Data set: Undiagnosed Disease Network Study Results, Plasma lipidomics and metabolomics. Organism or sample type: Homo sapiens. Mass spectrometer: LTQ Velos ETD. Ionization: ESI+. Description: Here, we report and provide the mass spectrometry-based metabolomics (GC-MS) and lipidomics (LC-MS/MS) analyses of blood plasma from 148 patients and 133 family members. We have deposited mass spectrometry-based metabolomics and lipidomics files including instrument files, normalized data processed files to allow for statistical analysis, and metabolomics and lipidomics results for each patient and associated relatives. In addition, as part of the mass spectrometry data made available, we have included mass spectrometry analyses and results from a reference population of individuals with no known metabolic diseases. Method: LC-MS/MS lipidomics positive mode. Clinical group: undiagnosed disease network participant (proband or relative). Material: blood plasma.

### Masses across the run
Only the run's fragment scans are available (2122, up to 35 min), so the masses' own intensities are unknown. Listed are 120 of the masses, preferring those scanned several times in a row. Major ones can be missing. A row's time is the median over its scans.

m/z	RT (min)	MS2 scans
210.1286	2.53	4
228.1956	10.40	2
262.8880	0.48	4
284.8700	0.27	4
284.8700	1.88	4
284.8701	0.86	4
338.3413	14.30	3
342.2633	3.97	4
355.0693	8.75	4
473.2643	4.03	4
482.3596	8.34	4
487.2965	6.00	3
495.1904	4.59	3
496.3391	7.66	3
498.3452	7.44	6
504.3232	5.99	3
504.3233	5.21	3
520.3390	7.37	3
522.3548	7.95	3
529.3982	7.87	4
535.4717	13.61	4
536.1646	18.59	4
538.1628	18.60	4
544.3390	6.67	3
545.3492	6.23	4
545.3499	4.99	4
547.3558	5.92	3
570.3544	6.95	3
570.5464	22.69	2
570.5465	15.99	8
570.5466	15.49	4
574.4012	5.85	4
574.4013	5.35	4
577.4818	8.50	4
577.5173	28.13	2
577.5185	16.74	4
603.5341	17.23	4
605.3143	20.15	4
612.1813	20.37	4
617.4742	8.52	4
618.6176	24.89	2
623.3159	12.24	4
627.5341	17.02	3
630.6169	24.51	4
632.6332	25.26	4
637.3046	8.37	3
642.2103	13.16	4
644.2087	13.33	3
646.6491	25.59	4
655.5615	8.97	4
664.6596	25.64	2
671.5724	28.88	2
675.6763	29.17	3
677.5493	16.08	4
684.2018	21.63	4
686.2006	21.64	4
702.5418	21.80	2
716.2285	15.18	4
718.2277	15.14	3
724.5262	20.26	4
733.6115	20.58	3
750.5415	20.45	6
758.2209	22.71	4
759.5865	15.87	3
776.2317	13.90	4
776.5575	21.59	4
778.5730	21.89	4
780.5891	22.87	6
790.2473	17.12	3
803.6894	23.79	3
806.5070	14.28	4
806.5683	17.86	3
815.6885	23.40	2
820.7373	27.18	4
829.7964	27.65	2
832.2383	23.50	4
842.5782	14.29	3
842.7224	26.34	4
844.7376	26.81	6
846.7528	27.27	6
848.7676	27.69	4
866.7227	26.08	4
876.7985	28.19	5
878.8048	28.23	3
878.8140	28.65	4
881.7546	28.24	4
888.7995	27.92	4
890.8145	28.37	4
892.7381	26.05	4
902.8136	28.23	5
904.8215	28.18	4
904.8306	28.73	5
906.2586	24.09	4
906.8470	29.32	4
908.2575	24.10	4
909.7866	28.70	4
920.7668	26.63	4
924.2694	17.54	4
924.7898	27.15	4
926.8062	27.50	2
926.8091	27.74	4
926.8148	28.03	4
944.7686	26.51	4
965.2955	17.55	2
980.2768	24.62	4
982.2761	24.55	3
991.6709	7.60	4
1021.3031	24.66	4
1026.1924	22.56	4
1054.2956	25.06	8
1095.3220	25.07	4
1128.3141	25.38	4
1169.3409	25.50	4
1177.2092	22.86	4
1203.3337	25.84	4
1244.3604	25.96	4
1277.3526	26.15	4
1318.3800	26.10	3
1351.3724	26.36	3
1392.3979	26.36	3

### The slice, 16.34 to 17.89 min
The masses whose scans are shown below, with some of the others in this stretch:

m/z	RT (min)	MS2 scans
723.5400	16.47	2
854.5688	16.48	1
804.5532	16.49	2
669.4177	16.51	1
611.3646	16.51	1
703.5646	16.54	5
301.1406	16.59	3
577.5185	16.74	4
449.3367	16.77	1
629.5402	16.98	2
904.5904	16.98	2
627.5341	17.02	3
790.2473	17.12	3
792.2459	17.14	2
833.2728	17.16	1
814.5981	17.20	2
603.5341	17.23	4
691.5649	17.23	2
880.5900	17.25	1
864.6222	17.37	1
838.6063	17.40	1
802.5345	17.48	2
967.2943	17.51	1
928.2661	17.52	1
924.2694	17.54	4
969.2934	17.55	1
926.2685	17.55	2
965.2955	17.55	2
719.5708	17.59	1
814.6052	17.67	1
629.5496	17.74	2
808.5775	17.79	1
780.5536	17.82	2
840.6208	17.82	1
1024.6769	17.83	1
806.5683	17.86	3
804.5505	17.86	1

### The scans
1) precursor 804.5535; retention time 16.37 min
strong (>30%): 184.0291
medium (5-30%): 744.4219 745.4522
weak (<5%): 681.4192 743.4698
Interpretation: Composition C46H79NO8P+; not identified further. (p = 0.91). Likely class: Glycerophospholipids. This scan alone may not settle the call.
Fragment ions: 184.0291 C8H9O3P+•

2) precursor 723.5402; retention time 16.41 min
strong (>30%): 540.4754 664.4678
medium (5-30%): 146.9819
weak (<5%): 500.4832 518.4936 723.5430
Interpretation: A weak lead: SM 34:2;O2, C39H77N2O6P, [M+Na]+. (p = 0.54).
Fragment ions: 146.9819 C2H5NaO4P+; 540.4754 C34H63NNaO2+ (C5H14NO4P lost); 664.4678 C36H68NNaO6P+ (C3H9N lost); 723.5430 precursor

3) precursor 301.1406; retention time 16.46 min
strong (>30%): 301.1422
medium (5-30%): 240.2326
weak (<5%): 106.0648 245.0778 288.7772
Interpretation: Best ion formula, uncertain: C16H22NaO4+.

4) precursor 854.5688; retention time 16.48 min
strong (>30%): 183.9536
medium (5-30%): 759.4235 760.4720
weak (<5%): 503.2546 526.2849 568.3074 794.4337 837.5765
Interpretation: Best ion formula, uncertain: C50H81NO8P+. This scan alone may not settle the call. Much of the strong signal is not assigned to this ion.

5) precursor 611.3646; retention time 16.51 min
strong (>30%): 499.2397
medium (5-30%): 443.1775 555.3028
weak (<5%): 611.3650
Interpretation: Best ion formula, uncertain: C40H52O3P+. (p = 0.66). Likely class: Benzene and substituted derivatives.
Fragment ions: 443.1775 C28H28O3P+ (C12H24 lost); 499.2397 C32H36O3P+ (C8H16 lost); 555.3028 C36H44O3P+ (C4H8 lost); 611.3650 precursor
Candidates for C40H51O3P [M+H]+, with the chance of each: CC(C)(C)c1ccc(OP(Oc2ccc(-c3ccccc3)cc2)Oc2ccc(C(C)(C)C)cc2C(C)(C)C)c(C(C)(C)C)c1 (in silico) 0.10; other 0.90

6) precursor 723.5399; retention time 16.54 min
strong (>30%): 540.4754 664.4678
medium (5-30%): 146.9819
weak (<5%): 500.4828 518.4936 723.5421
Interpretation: A weak lead: SM 34:2;O2, C39H77N2O6P, [M+Na]+. (p = 0.55).
Fragment ions: 146.9819 C2H5NaO4P+; 540.4754 C34H63NNaO2+ (C5H14NO4P lost); 664.4678 C36H68NNaO6P+ (C3H9N lost); 723.5421 precursor

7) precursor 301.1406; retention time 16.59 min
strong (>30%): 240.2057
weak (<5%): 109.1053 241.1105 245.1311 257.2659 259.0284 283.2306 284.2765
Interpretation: Best ion formula, uncertain: C16H22NaO4+. This scan alone may not settle the call. Much of the strong signal is not assigned to this ion.

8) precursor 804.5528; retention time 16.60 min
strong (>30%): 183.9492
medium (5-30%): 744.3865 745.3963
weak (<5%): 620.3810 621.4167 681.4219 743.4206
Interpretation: Best ion formula, uncertain: C46H79NO8P+. This scan alone may not settle the call. Much of the strong signal is not assigned to this ion.

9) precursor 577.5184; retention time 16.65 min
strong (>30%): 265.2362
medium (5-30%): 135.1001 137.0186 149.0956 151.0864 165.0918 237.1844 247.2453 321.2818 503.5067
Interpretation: Composition C37H69O4+; not identified further. This scan alone may not settle the call. Much of the strong signal is not assigned to this ion.

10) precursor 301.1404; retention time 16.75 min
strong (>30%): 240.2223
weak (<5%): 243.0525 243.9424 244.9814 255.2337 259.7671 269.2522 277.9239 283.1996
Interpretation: Composition C16H22NaO4+; not identified further. Another ion of the same compound would help confirm this. Much of the strong signal is not assigned to this ion.

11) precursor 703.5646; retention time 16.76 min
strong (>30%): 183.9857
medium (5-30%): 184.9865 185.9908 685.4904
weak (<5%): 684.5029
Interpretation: Best ion formula, uncertain: C39H78N2O6P+. What was isolated is the M+2 isotope of that ion.

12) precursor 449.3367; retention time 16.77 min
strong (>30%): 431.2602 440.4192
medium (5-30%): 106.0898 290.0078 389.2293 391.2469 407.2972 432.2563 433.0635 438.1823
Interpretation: Best ion formula, uncertain: C26H45N2O4+. This scan alone may not settle the call. Much of the strong signal is not assigned to this ion.

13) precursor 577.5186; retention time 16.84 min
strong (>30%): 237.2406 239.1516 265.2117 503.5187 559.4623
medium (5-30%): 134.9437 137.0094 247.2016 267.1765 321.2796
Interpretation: Best ion formula, uncertain: C37H69O4+. Much of the strong signal is not assigned to this ion.

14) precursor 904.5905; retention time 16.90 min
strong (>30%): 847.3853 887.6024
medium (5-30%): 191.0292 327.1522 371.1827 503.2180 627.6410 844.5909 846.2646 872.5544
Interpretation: Best ion formula, uncertain: C47H87NO13P+. This scan alone may not settle the call. Much of the strong signal is not assigned to this ion.

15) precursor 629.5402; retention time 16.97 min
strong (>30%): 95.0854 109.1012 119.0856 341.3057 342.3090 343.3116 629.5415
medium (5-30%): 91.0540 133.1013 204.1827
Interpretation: Best ion formula, uncertain: C41H71O4+. (p = 0.83) Likely class: Glycerolipids. What was isolated is the M+2 isotope of that ion.

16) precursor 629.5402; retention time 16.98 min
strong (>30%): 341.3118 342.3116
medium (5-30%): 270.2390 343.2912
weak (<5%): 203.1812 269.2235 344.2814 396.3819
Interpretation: Best ion formula, uncertain: C41H71O4+. What was isolated is the M+2 isotope of that ion.

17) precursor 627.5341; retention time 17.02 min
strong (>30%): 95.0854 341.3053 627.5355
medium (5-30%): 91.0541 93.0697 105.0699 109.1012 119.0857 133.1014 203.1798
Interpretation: Best ion formula, uncertain: C41H71O4+.
Fragment ions: 91.0541 C7H7+; 93.0697 C7H9+; 95.0854 C7H11+; 105.0699 C8H9+; 109.1012 C8H13+; 119.0857 C9H11+; 133.1014 C10H13+; 203.1798 C15H23+; 341.3053 C21H41O3+; 627.5355 precursor

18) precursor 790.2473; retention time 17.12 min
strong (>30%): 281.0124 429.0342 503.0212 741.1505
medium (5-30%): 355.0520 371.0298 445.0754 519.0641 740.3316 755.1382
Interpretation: Reads as siloxane background ion. This scan alone may not settle the call. (p = 0.93)

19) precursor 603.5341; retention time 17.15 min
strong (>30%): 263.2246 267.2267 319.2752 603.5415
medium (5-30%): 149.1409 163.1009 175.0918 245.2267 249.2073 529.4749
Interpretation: No confident match or formula.

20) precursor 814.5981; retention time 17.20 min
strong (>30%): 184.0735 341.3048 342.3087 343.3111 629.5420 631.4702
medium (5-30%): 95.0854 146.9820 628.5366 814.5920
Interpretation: Small ions: 95.0854 C7H11+.

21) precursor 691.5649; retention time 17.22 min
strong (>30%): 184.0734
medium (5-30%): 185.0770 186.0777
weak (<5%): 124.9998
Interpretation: Reads as inorganic or metal-containing ion. This scan alone may not settle the call. (p = 0.78)

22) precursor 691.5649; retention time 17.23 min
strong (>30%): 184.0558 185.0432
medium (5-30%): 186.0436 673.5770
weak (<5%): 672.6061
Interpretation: Reads as inorganic or metal-containing ion. This scan alone may not settle the call. (p = 0.78)

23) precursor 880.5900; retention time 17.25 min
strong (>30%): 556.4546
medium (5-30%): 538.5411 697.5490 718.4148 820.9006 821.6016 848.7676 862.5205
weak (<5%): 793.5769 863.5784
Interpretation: Best ion formula, uncertain: C45H87NO13P+. This scan alone may not settle the call.

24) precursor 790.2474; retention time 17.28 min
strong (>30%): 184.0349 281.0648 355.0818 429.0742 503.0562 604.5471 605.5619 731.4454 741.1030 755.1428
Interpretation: Reads as siloxane background ion. This scan alone may not settle the call. (p = 0.93)

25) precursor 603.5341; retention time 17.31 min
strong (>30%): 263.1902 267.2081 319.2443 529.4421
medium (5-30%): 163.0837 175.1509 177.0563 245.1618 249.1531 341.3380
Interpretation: Best ion formula, uncertain: C39H71O4+.

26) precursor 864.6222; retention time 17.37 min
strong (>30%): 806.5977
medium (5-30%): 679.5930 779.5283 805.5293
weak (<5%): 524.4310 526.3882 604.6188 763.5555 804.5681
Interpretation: Best ion formula, uncertain: C46H90NO11S+. This scan alone may not settle the call.

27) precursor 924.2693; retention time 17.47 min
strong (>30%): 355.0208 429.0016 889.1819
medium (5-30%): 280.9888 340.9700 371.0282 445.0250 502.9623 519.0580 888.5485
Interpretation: Reads as siloxane background ion. This scan alone may not settle the call. (p = 0.93)

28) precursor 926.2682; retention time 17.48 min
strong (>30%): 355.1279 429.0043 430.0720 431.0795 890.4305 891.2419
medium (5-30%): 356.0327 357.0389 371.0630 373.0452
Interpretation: Reads as siloxane background ion. This scan alone may not settle the call. (p = 0.93)

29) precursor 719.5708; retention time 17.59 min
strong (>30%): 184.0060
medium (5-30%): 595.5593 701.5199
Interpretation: Best ion formula, uncertain: C39H80N2O7P+. This scan alone may not settle the call.

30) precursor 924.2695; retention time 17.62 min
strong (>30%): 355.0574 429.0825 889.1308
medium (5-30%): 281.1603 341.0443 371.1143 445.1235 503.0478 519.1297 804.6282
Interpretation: Reads as siloxane background ion. This scan alone may not settle the call. (p = 0.93)

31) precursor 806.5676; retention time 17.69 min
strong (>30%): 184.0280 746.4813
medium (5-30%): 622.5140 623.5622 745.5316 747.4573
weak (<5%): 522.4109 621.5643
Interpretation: Best ion formula, uncertain: C46H81NO8P+. This scan alone may not settle the call.

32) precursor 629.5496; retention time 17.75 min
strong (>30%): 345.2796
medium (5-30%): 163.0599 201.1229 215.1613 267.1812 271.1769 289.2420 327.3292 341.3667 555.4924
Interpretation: Best ion formula, uncertain: C41H73O4+.

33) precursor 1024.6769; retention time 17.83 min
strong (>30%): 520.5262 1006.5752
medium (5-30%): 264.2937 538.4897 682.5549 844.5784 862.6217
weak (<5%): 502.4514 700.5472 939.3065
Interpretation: Best ion formula, uncertain: C52H98NO18+. This scan alone may not settle the call. Much of the strong signal is not assigned to this ion.

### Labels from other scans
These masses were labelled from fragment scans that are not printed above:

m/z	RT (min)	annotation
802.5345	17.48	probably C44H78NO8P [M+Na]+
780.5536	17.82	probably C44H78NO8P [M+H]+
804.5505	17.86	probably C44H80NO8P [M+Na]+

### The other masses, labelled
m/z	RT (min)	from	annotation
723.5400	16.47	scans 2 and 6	tentatively SM 34:2;O2, C39H77N2O6P [M+Na]+
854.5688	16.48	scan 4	tentatively C50H81NO8P+ (the spectrum may be mixed)
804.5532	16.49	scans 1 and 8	probably C46H79NO8P+
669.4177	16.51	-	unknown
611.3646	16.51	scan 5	tentatively C40H52O3P+
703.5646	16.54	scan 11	perhaps an isotope peak of C39H78N2O6P+
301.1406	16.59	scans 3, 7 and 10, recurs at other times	tentatively C16H22NaO4+ (perhaps background, or a peak's tail)
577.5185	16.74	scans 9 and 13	probably C37H69O4+ (the spectrum may be mixed)
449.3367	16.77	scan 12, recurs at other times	tentatively C26H45N2O4+ (the spectrum may be mixed) (perhaps background, or a peak's tail)
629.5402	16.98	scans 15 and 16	perhaps an isotope peak of C41H71O4+
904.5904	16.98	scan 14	tentatively C47H87NO13P+ (the spectrum may be mixed)
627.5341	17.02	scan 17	tentatively C41H71O4+
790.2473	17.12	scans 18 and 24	probably a siloxane background ion
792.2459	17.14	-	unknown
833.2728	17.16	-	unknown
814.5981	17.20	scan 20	unknown
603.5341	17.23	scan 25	tentatively C39H71O4+
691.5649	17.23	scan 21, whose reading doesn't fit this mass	unknown
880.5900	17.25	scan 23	tentatively C45H87NO13P+
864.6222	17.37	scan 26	tentatively C46H90NO11S+
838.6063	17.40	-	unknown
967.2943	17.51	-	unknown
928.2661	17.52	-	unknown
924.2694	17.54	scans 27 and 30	probably a siloxane background ion
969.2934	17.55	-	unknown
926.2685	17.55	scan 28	probably a siloxane background ion
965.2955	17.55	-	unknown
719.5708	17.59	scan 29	tentatively C39H80N2O7P+
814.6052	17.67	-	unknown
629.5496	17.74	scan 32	tentatively C41H73O4+
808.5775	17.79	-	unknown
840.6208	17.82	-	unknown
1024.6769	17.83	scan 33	tentatively C52H98NO18+ (the spectrum may be mixed)
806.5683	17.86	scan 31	tentatively C46H81NO8P+